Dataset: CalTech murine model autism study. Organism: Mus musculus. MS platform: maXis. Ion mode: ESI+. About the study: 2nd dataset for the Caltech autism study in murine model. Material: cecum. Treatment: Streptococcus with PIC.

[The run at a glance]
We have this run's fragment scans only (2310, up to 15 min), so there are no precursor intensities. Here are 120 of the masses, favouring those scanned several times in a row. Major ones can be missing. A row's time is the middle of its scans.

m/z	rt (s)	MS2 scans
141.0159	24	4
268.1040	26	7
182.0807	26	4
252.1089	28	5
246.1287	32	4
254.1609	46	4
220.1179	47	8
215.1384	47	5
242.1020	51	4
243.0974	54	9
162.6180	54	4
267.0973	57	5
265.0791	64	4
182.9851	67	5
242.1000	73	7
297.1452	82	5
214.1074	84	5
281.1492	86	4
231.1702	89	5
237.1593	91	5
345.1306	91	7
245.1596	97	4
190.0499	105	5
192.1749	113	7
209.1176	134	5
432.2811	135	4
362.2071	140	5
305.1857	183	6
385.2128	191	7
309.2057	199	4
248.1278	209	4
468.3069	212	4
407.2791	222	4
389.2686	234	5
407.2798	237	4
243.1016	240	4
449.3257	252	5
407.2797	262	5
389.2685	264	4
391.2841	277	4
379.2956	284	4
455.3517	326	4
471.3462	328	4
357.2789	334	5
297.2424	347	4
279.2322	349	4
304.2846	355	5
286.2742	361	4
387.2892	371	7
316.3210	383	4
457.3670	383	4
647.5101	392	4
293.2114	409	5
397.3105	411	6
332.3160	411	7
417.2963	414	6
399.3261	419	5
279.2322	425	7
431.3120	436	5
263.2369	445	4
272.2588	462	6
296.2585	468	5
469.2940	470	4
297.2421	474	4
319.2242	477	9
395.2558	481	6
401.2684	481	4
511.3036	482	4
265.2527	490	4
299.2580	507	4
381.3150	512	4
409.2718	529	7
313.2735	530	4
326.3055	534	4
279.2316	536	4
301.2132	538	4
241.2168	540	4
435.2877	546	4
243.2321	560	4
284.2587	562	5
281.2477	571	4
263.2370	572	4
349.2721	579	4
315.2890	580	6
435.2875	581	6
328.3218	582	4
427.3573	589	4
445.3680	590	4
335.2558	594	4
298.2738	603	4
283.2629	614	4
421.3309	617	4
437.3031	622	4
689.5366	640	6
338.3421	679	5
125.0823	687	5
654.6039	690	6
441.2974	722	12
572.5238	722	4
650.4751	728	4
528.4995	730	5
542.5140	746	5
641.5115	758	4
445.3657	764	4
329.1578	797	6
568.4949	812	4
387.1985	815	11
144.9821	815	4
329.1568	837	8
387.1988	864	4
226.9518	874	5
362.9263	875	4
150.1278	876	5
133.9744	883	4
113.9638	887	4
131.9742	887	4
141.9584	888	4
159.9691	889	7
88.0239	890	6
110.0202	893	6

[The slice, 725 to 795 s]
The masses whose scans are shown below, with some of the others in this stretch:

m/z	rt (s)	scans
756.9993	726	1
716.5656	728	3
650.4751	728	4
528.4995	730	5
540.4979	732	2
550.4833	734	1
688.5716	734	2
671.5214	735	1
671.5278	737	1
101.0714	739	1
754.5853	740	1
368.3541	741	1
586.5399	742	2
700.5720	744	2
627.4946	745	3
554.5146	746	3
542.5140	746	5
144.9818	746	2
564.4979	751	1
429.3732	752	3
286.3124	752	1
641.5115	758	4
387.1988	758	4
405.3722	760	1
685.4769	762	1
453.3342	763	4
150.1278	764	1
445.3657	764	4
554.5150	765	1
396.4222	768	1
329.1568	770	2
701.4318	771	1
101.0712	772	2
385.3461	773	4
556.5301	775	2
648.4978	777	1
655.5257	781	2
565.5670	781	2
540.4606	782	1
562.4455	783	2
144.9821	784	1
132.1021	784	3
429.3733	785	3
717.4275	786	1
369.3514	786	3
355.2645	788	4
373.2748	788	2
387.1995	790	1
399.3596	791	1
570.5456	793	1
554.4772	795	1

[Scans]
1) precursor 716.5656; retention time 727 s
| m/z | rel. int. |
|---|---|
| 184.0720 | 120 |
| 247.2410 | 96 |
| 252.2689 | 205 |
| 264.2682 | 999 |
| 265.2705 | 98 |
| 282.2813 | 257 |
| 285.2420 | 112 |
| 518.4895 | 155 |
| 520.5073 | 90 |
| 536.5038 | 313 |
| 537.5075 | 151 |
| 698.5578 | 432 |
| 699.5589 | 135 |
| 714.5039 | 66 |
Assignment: Ion C40H78NO9+, likely [M+H]+ of C40H77NO9; structure open.
Annotated peaks: 698.5578: C40H76NO8+ (loss of H2O) | 536.5038: C34H66NO3+ (loss of C6H12O6) | 520.5073: C34H66NO2+ (loss of C6H12O7) | 518.4895: C34H64NO2+ (loss of C6H14O7) | 285.2420: C17H33O3+ | 282.2813: C18H36NO+ | 264.2682: C18H34N+ | 252.2689: C17H34N+ | 247.2410: C18H31+

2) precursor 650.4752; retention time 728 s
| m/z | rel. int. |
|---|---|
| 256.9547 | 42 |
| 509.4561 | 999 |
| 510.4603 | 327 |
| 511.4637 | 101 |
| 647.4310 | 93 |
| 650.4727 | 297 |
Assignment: Level 3: PE 29:0 | C34H68NO8P | [M+H]+. Only the total of carbons and double bonds is known.
Annotated peaks: 650.4727: C34H69NO8P+ (precursor) | 509.4561: C32H61O4+ (loss of C2H8NO4P)

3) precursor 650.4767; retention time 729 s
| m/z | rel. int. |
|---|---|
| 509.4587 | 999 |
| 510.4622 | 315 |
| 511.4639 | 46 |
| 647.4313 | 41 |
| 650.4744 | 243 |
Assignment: [M+H]+ of PE 29:0, C34H68NO8P (rule-based lipid annotation).
Annotated peaks: 650.4744: C34H69NO8P+ (precursor) | 509.4587: C32H61O4+ (loss of C2H8NO4P)

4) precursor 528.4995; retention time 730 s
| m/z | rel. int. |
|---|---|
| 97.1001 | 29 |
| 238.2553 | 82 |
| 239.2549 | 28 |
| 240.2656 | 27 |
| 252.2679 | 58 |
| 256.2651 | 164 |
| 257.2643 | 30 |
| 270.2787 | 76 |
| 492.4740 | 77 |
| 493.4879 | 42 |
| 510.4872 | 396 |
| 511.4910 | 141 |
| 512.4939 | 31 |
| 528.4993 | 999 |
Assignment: Ion C32H66NO4+, likely [M+H]+ of C32H65NO4; structure open. Class: Sphingolipids.
Annotated peaks: 528.4993: C32H66NO4+ (precursor) | 510.4872: C32H64NO3+ (loss of H2O) | 492.4740: C32H62NO2+ (loss of 2 H2O) | 270.2787: C17H36NO+ | 256.2651: C16H34NO+ | 252.2679: C17H34N+ | 97.1001: C7H13+

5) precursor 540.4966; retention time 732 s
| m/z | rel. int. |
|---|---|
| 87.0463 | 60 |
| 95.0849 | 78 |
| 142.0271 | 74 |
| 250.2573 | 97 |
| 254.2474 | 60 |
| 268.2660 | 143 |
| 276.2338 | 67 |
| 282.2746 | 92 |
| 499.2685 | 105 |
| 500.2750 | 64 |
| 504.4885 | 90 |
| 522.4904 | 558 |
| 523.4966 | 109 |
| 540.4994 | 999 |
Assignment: The ion is C33H66NO4+.

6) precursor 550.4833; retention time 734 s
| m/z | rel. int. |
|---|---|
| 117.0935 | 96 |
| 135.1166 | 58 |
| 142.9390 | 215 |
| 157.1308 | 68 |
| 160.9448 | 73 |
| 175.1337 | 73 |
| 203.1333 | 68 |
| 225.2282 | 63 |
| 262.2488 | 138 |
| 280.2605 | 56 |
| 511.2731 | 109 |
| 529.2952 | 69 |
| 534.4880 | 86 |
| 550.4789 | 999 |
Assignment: Comes out with scan 4, and the two masses fit one molecule, C32H65NO4, as [M+H]+ there and [M+Na]+ here. That would make the ion C32H65NNaO4+.

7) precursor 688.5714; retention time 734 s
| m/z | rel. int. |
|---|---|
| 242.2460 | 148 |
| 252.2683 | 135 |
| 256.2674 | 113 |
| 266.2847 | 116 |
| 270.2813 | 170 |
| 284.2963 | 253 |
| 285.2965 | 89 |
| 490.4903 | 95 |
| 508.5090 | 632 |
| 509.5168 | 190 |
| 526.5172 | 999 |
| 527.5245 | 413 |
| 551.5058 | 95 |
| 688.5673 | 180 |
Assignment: Ion C39H78NO8+, likely [M+H]+ of C39H77NO8; structure open. Class: Sphingolipids.
Annotated peaks: 688.5673: C39H78NO8+ (precursor) | 551.5058: C35H67O4+ (loss of C4H11NO4) | 526.5172: C33H68NO3+ (loss of C6H10O5) | 508.5090: C33H66NO2+ (loss of C6H12O6) | 284.2963: C18H38NO+ | 270.2813: C17H36NO+ | 266.2847: C18H36N+ | 252.2683: C17H34N+ | 242.2460: C15H32NO+

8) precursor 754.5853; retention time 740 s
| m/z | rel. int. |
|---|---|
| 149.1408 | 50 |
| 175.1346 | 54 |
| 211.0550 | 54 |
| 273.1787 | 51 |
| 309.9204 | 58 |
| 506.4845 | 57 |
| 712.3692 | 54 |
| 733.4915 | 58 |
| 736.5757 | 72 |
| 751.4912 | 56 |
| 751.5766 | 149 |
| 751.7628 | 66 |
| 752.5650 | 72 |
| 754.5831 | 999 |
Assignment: Ion formula probably C41H81NNaO9+. Another ion of the same compound would help confirm this.

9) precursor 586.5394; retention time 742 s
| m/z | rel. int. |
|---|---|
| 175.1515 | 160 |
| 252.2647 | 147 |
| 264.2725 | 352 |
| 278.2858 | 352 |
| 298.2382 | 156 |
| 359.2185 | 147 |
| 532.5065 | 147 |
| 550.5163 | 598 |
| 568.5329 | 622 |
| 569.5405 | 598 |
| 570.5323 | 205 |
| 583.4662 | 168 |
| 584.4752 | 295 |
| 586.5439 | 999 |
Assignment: Tentatively the lipid Cer 35:0;O4 (C35H71NO5, [M+H]+).

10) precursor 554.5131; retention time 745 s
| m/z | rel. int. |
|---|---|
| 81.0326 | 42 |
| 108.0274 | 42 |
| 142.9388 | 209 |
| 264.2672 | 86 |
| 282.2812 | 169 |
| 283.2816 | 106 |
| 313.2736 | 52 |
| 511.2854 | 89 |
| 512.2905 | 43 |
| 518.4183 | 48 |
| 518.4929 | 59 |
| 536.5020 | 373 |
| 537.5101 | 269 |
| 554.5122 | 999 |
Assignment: Ion C34H68NO4+, likely [M+H]+ of C34H67NO4; structure open.
Annotated peaks: 554.5122: C34H68NO4+ (precursor) | 536.5020: C34H66NO3+ (loss of H2O) | 518.4929: C34H64NO2+ (loss of 2 H2O) | 313.2736: C19H37O3+ | 282.2812: C18H36NO+ | 264.2672: C18H34N+ | 81.0326: C5H5O+

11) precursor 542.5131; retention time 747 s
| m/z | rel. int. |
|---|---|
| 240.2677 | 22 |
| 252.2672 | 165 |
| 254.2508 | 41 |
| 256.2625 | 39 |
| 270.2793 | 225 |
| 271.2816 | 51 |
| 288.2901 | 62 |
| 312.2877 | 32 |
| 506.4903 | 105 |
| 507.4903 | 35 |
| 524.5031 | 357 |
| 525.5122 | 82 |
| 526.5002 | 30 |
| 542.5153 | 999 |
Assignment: Ion C33H68NO4+, likely [M+H]+ of C33H67NO4; structure open. Class: Sphingolipids.
Annotated peaks: 542.5153: C33H68NO4+ (precursor) | 524.5031: C33H66NO3+ (loss of H2O) | 506.4903: C33H64NO2+ (loss of 2 H2O) | 312.2877: C19H38NO2+ | 288.2901: C17H38NO2+ | 270.2793: C17H36NO+ | 256.2625: C16H34NO+ | 252.2672: C17H34N+ | 240.2677: C16H34N+

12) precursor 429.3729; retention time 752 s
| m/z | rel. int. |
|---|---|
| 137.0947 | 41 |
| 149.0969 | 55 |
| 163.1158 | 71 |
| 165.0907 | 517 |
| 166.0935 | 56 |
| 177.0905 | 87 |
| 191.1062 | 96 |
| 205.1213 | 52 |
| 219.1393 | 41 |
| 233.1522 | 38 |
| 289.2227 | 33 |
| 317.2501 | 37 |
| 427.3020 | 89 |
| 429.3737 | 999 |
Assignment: The ion is C29H49O2+.
Annotated peaks: 429.3737: C29H49O2+ (precursor) | 317.2501: C21H33O2+ (loss of C8H16) | 233.1522: C15H21O2+ (loss of C14H28) | 219.1393: C14H19O2+ | 205.1213: C13H17O2+ | 191.1062: C12H15O2+ | 177.0905: C11H13O2+ | 165.0907: C10H13O2+ | 149.0969: C10H13O+

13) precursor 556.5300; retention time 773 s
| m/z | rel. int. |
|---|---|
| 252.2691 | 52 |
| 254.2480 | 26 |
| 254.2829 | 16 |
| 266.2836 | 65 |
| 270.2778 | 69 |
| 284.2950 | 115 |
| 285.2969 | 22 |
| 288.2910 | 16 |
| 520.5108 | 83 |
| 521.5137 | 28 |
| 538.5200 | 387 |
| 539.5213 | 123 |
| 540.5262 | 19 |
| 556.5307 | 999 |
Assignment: Ion C34H70NO4+, likely [M+H]+ of C34H69NO4; structure open. Class: Sphingolipids.
Annotated peaks: 556.5307: C34H70NO4+ (precursor) | 538.5200: C34H68NO3+ (loss of H2O) | 520.5108: C34H66NO2+ (loss of 2 H2O) | 288.2910: C17H38NO2+ | 284.2950: C18H38NO+ | 270.2778: C17H36NO+ | 266.2836: C18H36N+ | 254.2829: C17H36N+ | 254.2480: C16H32NO+ | 252.2691: C17H34N+

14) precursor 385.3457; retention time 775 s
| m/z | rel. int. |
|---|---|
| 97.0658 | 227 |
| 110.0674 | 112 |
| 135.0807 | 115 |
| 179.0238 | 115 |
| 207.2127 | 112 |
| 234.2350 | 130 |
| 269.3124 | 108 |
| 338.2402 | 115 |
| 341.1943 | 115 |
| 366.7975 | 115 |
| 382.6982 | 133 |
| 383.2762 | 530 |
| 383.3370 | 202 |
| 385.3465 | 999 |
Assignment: Ion formula probably C27H45O+.

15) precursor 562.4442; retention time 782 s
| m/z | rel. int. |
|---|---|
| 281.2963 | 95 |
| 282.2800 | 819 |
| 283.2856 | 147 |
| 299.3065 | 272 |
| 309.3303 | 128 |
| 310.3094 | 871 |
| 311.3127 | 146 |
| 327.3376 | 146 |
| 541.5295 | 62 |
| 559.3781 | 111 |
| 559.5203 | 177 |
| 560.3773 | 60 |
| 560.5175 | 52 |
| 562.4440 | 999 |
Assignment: Ion C32H61NNaO5+, likely [M+Na]+ of C32H61NO5; structure open. Another ion of the same compound would help confirm this.
Annotated peaks: 562.4440: C32H61NNaO5+ (precursor) | 310.3094: C20H40NO+ | 282.2800: C18H36NO+

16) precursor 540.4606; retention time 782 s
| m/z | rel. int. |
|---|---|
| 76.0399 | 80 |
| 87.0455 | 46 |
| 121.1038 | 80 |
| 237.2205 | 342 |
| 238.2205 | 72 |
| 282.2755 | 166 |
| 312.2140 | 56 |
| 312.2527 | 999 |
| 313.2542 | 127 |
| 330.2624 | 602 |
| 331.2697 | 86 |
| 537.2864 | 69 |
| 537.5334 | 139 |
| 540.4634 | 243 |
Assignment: Appears at about the same time as scan 15, and the two masses fit one molecule, C32H61NO5, as [M+Na]+ there and [M+H]+ here. The ion is then C32H62NO5+.
Annotated peaks: 540.4634: C32H62NO5+ (precursor) | 330.2624: C18H36NO4+ | 312.2527: C18H34NO3+ | 237.2205: C16H29O+ | 76.0399: C2H6NO2+
Possible structures for C32H61NO5 [M+H]+ (probability): 5-oxo-2-(tetradecanoylamino)-5-tridecoxypentanoic acid, CCCCCCCCCCCCCOC(=O)CCC(NC(=O)CCCCCCCCCCCCC)C(=O)O, p=0.15 | CCCCCCCCCCCCCC(=O)NC(CCC(=O)OCCCCCCCCCCC(C)C)C(=O)O, p=0.08 | 5-oxo-4-(tetradecanoylamino)-5-tridecoxypentanoic acid, CCCCCCCCCCCCCOC(=O)C(CCC(=O)O)NC(=O)CCCCCCCCCCCCC, p=0.04 | not listed, p=0.73

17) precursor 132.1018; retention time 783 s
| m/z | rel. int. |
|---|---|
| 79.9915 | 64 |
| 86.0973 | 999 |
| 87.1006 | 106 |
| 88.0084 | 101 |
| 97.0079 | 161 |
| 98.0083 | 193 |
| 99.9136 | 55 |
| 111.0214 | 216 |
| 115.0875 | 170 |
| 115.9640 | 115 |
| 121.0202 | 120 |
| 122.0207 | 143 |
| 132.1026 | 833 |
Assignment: Ion formula probably C6H14NO2+. A better scan would help confirm this.

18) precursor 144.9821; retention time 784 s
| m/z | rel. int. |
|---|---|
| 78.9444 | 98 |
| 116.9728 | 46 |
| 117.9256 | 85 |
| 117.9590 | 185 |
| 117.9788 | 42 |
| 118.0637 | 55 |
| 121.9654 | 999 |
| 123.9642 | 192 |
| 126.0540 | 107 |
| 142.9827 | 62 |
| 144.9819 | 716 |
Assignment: Likely inorganic or metal-containing ion.

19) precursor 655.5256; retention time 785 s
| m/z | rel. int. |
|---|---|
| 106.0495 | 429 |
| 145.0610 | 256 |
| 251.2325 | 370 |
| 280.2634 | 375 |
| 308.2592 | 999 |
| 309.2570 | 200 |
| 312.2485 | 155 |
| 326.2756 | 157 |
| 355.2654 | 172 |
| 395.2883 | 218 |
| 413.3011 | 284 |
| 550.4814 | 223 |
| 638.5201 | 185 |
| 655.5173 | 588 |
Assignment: By mass alone: 106.0495 C3H8NO3+.

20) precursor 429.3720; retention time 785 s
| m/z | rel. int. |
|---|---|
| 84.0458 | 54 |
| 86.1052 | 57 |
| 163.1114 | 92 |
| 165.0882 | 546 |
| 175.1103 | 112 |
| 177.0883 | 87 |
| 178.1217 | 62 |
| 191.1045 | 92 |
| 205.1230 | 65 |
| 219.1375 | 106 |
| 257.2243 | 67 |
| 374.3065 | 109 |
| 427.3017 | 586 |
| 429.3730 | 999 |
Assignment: Ion formula probably C29H49O2+.

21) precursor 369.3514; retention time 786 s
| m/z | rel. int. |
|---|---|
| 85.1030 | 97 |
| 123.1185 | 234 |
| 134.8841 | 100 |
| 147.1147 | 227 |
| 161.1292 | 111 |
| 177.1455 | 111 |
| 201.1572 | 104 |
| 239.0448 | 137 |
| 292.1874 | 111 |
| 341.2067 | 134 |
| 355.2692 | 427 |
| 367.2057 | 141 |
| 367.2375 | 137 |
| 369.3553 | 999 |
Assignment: The ion is C27H45+. A better scan would help confirm this. Some main peaks are unassigned, so the spectrum may be mixed.

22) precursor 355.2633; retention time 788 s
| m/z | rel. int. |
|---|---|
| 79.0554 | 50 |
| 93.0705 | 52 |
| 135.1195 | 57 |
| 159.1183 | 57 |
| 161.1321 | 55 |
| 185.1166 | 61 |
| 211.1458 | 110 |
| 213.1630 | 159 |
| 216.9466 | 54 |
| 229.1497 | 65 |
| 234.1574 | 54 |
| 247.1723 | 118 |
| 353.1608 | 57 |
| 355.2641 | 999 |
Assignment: Ion formula probably C24H35O2+.

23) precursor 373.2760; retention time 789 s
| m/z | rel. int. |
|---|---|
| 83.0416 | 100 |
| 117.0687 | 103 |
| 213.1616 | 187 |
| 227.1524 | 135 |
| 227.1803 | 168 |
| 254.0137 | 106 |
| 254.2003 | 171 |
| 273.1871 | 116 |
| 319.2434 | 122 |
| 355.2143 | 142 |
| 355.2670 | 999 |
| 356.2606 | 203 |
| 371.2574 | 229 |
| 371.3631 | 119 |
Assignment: Ion formula probably C24H37O3+.

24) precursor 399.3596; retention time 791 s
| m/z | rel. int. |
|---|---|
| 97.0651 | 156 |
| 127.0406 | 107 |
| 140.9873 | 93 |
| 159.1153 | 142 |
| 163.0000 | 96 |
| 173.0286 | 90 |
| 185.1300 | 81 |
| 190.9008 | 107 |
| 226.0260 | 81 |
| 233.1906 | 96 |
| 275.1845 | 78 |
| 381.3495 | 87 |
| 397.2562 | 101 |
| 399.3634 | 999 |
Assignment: The ion is C28H47O+. A better scan would help confirm this.

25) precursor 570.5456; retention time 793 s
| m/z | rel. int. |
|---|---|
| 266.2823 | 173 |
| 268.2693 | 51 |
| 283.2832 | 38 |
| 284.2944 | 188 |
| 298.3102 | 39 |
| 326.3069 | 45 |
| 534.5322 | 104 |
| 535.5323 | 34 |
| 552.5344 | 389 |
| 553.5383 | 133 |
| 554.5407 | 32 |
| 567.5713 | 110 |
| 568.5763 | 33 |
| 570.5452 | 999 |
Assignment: Lipid Cer 35:0;O3 (C35H71NO4, [M+H]+); chains and positions are not fixed.
Annotated peaks: 570.5452: C35H72NO4+ (precursor) | 552.5344: C35H70NO3+ (loss of H2O) | 326.3069: C20H40NO2+ | 298.3102: C19H40NO+ | 284.2944: C18H38NO+ | 266.2823: C18H36N+

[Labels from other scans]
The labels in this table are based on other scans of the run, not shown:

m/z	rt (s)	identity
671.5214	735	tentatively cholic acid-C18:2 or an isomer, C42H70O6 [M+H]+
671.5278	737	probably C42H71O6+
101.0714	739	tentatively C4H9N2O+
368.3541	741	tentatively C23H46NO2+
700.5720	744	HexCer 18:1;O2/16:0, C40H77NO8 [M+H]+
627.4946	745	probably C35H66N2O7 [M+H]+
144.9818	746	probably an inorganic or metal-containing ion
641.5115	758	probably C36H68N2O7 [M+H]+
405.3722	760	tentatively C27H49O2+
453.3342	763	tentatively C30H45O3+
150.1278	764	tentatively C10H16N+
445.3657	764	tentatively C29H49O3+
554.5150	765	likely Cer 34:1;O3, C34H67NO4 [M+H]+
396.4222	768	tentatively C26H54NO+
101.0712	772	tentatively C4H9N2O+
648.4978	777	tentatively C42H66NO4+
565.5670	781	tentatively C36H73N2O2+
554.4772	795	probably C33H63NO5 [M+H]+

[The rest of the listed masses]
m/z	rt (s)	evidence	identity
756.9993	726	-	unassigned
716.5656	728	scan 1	probably C40H77NO9 [M+H]+
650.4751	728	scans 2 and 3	PE 29:0, C34H68NO8P [M+H]+
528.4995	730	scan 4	probably C32H65NO4 [M+H]+
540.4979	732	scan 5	probably C33H66NO4+
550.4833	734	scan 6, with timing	probably [M+Na]+ of the molecule that gives 528.4995 (C32H65NO4)
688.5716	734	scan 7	probably C39H77NO8 [M+H]+
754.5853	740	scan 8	tentatively C41H81NNaO9+
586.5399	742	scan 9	tentatively Cer 35:0;O4, C35H71NO5 [M+H]+
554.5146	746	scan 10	probably C34H67NO4 [M+H]+
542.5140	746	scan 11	probably C33H67NO4 [M+H]+
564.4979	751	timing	probably [M+Na]+ of the molecule that gives 542.5140 (C33H67NO4)
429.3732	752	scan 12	C29H49O2+
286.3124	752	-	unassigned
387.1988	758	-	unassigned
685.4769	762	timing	probably [M+2Na-H]+ of the molecule that gives 641.5115 (C36H68N2O7)
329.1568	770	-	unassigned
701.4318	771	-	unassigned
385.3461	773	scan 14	tentatively C27H45O+
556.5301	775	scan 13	probably C34H69NO4 [M+H]+
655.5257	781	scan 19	unassigned
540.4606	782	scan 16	probably C32H61NO5 [M+H]+
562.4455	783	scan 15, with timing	probably [M+Na]+ of the molecule that gives 540.4606 (C32H61NO5)
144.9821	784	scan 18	probably an inorganic or metal-containing ion
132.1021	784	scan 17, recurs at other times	tentatively C6H14NO2+ (perhaps background, or a peak's tail)
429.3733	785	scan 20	tentatively C29H49O2+
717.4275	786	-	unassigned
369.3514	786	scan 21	probably C27H45+ (the spectrum may be mixed)
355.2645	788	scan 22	tentatively C24H35O2+
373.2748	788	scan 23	tentatively C24H37O3+
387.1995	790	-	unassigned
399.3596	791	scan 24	probably C28H47O+
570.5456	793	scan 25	Cer 35:0;O3, C35H71NO4 [M+H]+

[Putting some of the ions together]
- At 730 s, 2 masses probably come from one molecule, C32H65NO4: 528.4995 [M+H]+ and 550.4833 [M+Na]+.
- At 746 s, 2 masses probably come from one molecule, C33H67NO4: 542.5140 [M+H]+ and 564.4979 [M+Na]+.
- At 758 s, 2 masses probably come from one molecule, C36H68N2O7: 641.5115 [M+H]+ and 685.4769 [M+2Na-H]+.
- At 782 s, 2 masses probably come from one molecule, C32H61NO5: 540.4606 [M+H]+ and 562.4455 [M+Na]+.